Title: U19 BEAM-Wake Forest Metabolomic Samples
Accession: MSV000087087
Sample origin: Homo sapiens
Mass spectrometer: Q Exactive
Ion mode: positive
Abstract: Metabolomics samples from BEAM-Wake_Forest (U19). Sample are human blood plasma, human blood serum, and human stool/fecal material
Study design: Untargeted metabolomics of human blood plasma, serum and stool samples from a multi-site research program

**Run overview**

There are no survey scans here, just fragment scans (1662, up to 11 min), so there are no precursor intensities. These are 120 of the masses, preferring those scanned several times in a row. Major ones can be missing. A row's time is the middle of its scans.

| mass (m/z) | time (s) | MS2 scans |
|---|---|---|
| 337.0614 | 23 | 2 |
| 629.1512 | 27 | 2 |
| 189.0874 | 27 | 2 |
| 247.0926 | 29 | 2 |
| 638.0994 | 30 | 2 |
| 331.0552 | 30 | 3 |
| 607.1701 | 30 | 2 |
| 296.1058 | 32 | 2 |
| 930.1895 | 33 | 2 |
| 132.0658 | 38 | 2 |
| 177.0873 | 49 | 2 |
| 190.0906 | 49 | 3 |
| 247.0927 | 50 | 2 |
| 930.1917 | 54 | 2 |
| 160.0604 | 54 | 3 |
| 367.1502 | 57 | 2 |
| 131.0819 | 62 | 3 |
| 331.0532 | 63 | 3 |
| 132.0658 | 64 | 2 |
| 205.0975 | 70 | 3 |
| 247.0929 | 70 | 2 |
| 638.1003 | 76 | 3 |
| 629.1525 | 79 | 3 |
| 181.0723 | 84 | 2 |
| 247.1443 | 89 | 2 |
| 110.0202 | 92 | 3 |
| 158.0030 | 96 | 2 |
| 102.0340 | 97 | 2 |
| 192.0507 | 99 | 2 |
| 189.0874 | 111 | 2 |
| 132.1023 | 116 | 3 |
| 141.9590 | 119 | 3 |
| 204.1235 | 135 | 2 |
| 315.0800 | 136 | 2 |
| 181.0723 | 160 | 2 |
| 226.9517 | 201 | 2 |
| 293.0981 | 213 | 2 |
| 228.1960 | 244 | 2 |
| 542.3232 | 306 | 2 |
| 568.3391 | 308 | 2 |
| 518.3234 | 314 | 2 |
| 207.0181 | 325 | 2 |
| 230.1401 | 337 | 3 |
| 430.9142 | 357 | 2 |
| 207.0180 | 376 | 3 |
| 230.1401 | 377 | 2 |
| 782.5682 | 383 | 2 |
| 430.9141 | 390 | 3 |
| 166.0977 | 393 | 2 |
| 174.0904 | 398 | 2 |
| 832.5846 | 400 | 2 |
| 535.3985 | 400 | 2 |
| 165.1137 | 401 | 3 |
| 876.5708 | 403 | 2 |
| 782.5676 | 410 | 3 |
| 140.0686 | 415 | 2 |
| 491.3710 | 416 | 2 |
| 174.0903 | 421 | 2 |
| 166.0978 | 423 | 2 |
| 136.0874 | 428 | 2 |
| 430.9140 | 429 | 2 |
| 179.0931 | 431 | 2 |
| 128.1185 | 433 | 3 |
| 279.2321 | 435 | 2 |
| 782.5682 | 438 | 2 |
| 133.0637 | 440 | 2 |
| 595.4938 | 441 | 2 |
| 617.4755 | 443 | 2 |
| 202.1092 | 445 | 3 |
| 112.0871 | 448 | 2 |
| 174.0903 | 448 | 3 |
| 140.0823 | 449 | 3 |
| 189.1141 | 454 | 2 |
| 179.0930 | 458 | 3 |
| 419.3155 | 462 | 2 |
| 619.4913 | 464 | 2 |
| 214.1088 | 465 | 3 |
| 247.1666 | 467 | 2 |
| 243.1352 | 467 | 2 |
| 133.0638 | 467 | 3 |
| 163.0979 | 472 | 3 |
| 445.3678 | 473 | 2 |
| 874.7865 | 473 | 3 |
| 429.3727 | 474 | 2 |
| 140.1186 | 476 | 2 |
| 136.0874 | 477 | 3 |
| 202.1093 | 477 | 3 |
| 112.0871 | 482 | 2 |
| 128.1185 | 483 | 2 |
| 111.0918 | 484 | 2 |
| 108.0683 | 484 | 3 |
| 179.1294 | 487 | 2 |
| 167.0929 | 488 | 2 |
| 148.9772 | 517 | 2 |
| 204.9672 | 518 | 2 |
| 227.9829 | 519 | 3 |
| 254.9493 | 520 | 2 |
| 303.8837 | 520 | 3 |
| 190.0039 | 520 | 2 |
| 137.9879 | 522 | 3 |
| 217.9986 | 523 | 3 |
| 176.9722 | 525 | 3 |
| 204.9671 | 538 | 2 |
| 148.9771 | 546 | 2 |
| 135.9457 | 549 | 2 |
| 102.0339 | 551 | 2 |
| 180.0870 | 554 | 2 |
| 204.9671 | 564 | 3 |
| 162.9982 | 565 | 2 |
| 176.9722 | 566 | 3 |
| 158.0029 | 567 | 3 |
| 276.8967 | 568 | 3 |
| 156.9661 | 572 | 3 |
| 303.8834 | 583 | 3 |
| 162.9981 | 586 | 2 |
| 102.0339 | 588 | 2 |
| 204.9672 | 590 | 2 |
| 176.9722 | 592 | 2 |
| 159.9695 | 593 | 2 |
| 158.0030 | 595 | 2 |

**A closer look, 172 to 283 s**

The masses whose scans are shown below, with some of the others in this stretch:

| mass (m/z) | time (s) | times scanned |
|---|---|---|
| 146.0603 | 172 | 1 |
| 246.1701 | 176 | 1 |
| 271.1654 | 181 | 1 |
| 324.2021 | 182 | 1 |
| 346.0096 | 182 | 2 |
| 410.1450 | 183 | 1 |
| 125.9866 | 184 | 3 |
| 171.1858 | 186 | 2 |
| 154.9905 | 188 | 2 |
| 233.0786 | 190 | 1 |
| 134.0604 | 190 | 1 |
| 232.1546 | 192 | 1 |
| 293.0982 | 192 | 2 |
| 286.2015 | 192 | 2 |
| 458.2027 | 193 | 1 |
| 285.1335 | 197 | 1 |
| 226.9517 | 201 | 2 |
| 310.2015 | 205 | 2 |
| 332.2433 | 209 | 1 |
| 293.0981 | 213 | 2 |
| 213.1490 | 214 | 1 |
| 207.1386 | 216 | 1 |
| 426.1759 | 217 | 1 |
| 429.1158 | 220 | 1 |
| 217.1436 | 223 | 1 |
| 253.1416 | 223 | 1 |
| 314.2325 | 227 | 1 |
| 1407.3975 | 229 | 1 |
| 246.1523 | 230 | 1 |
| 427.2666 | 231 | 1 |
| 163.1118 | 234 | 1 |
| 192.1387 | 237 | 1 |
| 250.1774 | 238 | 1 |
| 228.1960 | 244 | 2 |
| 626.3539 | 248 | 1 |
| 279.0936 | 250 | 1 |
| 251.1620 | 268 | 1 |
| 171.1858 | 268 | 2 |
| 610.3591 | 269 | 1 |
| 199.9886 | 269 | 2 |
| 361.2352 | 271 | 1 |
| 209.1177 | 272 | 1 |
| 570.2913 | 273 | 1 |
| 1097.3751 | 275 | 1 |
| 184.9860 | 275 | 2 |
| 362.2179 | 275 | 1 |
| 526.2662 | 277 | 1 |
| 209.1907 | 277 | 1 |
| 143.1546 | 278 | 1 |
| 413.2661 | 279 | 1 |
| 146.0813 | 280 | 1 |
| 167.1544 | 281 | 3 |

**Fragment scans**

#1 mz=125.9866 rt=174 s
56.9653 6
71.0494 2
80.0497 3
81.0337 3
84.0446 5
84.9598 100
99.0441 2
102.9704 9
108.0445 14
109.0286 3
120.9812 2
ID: Likely calcium adduct ion: CaC3H4NO2+. Confidence 0.65.

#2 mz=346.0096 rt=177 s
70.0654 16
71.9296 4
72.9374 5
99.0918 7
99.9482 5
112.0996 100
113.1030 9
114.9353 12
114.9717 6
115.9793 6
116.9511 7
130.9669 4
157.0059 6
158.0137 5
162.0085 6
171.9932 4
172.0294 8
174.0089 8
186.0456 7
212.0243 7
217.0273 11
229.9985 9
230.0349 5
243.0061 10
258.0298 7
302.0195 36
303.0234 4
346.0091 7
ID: Likely iron adduct ion: FeC10H14N2O8+. This scan alone may not settle the call. Confidence 0.70.

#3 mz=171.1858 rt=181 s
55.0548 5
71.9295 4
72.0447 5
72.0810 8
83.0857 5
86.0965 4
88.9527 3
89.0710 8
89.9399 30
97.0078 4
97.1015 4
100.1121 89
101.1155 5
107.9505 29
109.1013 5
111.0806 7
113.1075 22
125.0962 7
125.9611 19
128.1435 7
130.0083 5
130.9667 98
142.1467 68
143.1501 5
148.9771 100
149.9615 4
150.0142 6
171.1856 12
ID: Composition C10H23N2+; not identified further. This scan alone may not settle the call. Much of the strong signal is not assigned to this ion.

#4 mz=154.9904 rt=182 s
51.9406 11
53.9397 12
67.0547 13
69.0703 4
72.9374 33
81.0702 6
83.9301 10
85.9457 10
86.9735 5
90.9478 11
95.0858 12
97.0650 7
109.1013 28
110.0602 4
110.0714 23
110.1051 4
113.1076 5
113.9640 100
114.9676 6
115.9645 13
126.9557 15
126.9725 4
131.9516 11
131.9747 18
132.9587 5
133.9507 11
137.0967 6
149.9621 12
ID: Reads as inorganic or metal-containing ion. Confidence 0.80.

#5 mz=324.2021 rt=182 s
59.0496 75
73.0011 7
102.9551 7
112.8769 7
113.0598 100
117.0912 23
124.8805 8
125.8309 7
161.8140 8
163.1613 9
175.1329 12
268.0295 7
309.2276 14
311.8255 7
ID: Ion C14H30NO7+, likely [M+NH4]+ of C14H26O7; structure open. This scan alone may not settle the call. Confidence 0.91.
Peak assignments: 59.0496 = C3H7O+; 113.0598 = C6H9O2+; 117.0912 = C6H13O2+; 175.1329 = C9H19O3+

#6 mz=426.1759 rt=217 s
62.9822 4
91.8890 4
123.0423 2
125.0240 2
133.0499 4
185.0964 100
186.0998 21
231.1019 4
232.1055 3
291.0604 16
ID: Best ion formula, uncertain: C20H28NO9+. Confidence 0.76.
Peak assignments: 185.0964 = C13H13O+

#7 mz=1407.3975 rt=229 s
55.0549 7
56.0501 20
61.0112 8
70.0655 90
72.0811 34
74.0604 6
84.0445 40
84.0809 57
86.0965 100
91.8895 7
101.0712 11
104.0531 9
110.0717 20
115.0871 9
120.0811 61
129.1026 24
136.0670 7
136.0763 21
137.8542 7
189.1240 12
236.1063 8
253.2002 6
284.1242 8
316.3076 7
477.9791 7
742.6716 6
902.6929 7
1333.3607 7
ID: By mass alone: 136.0763 C8H10NO+, 129.1026 C6H13N2O+, 120.0811 C8H10N+, 115.0871 C5H11N2O+, 110.0717 C5H8N3+, 101.0712 C4H9N2O+, 86.0965 C5H12N+, 84.0809 C5H10N+, 84.0445 C4H6NO+, 74.0604 C3H8NO+, 72.0811 C4H10N+, 70.0655 C4H8N+. Formula: undetermined. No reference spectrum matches.

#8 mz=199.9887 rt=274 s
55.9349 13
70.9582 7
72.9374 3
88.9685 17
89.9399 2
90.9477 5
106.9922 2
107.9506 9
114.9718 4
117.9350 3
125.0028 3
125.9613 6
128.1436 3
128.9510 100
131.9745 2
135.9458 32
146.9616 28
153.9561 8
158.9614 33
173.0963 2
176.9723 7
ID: Reads as inorganic or metal-containing ion. Confidence 0.80.

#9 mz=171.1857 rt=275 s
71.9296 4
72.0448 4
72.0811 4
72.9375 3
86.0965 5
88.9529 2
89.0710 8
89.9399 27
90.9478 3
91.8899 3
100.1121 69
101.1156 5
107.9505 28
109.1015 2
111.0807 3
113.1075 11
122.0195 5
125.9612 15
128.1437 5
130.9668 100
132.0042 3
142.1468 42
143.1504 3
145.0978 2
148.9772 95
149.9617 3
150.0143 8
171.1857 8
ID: Composition C10H23N2+; not identified further. This scan alone may not settle the call. Much of the strong signal is not assigned to this ion.

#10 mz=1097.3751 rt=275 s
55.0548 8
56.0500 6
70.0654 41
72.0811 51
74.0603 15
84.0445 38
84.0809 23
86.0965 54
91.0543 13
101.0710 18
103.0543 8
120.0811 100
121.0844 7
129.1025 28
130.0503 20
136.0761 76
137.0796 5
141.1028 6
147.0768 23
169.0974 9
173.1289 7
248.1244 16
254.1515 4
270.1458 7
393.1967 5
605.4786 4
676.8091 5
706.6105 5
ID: By mass alone: 173.1289 C8H17N2O2+, 169.0974 C8H13N2O2+, 147.0768 C5H11N2O3+, 141.1028 C7H13N2O+, 136.0761 C8H10NO+, 130.0503 C5H8NO3+, 129.1025 C6H13N2O+, 120.0811 C8H10N+, 103.0543 C8H7+, 101.0710 C4H9N2O+, 91.0543 C7H7+, 86.0965 C5H12N+, 84.0809 C5H10N+, 84.0445 C4H6NO+, 74.0603 C3H8NO+, 72.0811 C4H10N+, 70.0654 C4H8N+, 56.0500 C3H6N+, 55.0548 C4H7+. Formula: undetermined. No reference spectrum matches.

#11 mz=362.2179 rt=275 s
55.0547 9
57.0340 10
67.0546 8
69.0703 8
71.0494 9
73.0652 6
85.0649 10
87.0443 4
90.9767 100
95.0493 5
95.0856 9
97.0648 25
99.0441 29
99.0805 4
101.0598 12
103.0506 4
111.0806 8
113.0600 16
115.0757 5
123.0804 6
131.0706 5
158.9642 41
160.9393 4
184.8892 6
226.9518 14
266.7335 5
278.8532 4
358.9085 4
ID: Best ion formula, uncertain: C17H32NO7+. This scan alone may not settle the call. Much of the strong signal is not assigned to this ion.

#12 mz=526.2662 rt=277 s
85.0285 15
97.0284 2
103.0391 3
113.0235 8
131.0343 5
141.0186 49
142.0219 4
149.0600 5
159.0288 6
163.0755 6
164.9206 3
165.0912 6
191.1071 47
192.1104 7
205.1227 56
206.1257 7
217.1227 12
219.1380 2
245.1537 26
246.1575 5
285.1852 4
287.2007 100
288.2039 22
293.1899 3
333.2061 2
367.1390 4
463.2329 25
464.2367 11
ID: Ion C26H40NO10+, likely [M+NH4]+ of C26H36O10; structure open. Confidence 0.88.
Peak assignments: 85.0285 = C4H5O2+; 113.0235 = C5H5O3+; 131.0343 = C5H7O4+; 141.0186 = C6H5O4+; 149.0600 = C9H9O2+; 159.0288 = C6H7O5+; 163.0755 = C10H11O2+; 165.0912 = C10H13O2+; 191.1071 = C12H15O2+; 205.1227 = C13H17O2+; 217.1227 = C14H17O2+; 245.1537 = C16H21O2+; 287.2007 = C19H27O2+; 463.2329 = C25H35O8+ loss of CH5NO2

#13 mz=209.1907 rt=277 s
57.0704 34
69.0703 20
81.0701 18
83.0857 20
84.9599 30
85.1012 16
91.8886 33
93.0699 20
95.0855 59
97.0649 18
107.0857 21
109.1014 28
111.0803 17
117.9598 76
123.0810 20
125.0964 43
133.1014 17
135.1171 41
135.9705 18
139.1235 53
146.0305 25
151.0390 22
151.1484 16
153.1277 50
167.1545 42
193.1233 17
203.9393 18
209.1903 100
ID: Best ion formula, uncertain: C14H25O+. Confidence 0.80.
Peak assignments: 57.0704 = C4H9+; 69.0703 = C5H9+; 81.0701 = C6H9+; 83.0857 = C6H11+; 85.1012 = C6H13+; 93.0699 = C7H9+; 95.0855 = C7H11+; 97.0649 = C6H9O+; 107.0857 = C8H11+; 109.1014 = C8H13+; 111.0803 = C7H11O+ loss of C7H14; 123.0810 = C8H11O+ loss of C6H14; 125.0964 = C8H13O+ loss of C6H12; 135.1171 = C10H15+ loss of C4H10O; 151.1484 = C11H19+ loss of C3H6O; 153.1277 = C10H17O+ loss of C4H8; 209.1903 = C14H25O+ (precursor)

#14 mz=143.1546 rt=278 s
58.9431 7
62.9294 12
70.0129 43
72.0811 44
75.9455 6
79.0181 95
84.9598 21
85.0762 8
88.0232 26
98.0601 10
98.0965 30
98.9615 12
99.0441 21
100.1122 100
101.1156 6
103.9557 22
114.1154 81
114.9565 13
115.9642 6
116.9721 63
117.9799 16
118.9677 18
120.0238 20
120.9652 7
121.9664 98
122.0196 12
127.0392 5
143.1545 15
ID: Ion C8H19N2+, likely [M+H]+ of C8H18N2; structure open. Much of the strong signal is not assigned to this ion.

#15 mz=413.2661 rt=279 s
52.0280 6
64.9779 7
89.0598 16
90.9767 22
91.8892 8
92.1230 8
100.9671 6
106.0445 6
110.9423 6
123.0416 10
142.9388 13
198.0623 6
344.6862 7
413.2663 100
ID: Best ion formula, uncertain: C24H38NaO4+. This scan alone may not settle the call.

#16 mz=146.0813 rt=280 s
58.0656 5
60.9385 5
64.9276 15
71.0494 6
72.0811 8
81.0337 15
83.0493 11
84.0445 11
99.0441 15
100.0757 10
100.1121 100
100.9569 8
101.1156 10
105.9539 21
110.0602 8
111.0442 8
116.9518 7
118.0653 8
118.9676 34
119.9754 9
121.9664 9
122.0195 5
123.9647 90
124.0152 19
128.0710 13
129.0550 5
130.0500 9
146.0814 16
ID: Composition C6H12NO3+; not identified further. Another ion of the same compound would help confirm this. Much of the strong signal is not assigned to this ion.

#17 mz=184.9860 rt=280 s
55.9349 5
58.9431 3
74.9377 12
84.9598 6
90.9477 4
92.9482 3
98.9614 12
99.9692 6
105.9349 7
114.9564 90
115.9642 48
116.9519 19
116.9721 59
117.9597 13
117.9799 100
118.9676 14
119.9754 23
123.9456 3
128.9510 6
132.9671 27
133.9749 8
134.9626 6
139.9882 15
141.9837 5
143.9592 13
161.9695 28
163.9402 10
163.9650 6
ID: Reads as inorganic or metal-containing ion. Confidence 0.80.

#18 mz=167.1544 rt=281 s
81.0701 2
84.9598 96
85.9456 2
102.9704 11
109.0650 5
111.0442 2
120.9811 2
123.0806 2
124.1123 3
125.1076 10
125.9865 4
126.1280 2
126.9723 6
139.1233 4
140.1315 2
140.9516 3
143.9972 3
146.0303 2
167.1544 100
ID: Best ion formula, uncertain: C10H19N2+. The call may need more than this one scan.

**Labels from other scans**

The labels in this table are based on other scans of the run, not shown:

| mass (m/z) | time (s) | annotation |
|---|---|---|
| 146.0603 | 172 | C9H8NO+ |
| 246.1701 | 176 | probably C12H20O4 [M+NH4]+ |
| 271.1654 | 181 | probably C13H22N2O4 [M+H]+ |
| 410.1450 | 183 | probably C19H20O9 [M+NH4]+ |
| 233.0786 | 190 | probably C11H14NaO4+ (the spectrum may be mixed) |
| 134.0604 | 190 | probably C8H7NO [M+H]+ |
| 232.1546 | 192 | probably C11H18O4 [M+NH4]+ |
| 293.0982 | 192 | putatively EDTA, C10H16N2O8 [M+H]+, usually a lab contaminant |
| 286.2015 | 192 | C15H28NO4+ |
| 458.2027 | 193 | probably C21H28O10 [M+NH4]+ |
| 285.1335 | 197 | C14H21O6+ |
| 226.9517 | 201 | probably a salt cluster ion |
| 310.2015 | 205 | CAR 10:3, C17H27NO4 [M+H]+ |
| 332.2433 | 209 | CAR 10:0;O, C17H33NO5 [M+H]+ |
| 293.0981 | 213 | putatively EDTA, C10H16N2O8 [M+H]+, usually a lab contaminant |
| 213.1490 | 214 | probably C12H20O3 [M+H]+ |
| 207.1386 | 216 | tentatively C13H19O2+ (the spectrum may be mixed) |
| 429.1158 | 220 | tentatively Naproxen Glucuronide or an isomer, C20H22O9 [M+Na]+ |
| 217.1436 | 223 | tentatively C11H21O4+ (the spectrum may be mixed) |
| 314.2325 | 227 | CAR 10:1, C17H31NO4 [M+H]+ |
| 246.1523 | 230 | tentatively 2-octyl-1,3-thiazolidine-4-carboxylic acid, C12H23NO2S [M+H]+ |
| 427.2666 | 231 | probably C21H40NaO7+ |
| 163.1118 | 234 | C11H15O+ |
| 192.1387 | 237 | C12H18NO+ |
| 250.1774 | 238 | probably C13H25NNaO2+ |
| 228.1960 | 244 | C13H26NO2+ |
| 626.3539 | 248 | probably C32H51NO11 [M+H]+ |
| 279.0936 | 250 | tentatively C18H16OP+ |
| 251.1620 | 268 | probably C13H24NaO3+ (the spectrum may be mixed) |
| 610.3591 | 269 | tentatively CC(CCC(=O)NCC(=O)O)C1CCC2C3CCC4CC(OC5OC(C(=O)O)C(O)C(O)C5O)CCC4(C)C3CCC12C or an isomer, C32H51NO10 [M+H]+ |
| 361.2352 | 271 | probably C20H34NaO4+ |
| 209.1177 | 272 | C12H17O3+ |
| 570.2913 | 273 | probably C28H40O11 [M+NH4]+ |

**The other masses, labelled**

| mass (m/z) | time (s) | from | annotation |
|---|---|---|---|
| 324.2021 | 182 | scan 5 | probably C14H26O7 [M+NH4]+ |
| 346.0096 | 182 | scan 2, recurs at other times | probably an iron adduct ion (perhaps background, or a peak's tail) |
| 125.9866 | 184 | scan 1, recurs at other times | probably a calcium adduct ion (perhaps background, or a peak's tail) |
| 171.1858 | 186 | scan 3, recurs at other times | probably C10H23N2+ (the spectrum may be mixed) (perhaps background, or a peak's tail) |
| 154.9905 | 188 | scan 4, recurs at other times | probably an inorganic or metal-containing ion (perhaps background, or a peak's tail) |
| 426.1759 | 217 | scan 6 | tentatively C20H28NO9+ |
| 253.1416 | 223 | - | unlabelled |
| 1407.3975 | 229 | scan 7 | unlabelled |
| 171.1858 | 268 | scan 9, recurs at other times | probably C10H23N2+ (the spectrum may be mixed) (perhaps background, or a peak's tail) |
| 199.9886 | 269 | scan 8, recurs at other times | probably an inorganic or metal-containing ion (perhaps background, or a peak's tail) |
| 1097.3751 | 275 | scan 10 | unlabelled |
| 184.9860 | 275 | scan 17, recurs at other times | probably an inorganic or metal-containing ion (perhaps background, or a peak's tail) |
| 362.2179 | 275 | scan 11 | tentatively C17H32NO7+ (the spectrum may be mixed) |
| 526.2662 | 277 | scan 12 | probably C26H36O10 [M+NH4]+ |
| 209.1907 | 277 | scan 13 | tentatively C14H25O+ |
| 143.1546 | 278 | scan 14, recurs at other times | probably C8H18N2 [M+H]+ (the spectrum may be mixed) (perhaps background, or a peak's tail) |
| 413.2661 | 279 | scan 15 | tentatively C24H38NaO4+ |
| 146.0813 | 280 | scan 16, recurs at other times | probably C6H12NO3+ (the spectrum may be mixed) (perhaps background, or a peak's tail) |
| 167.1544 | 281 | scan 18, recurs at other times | tentatively C10H19N2+ (perhaps background, or a peak's tail) |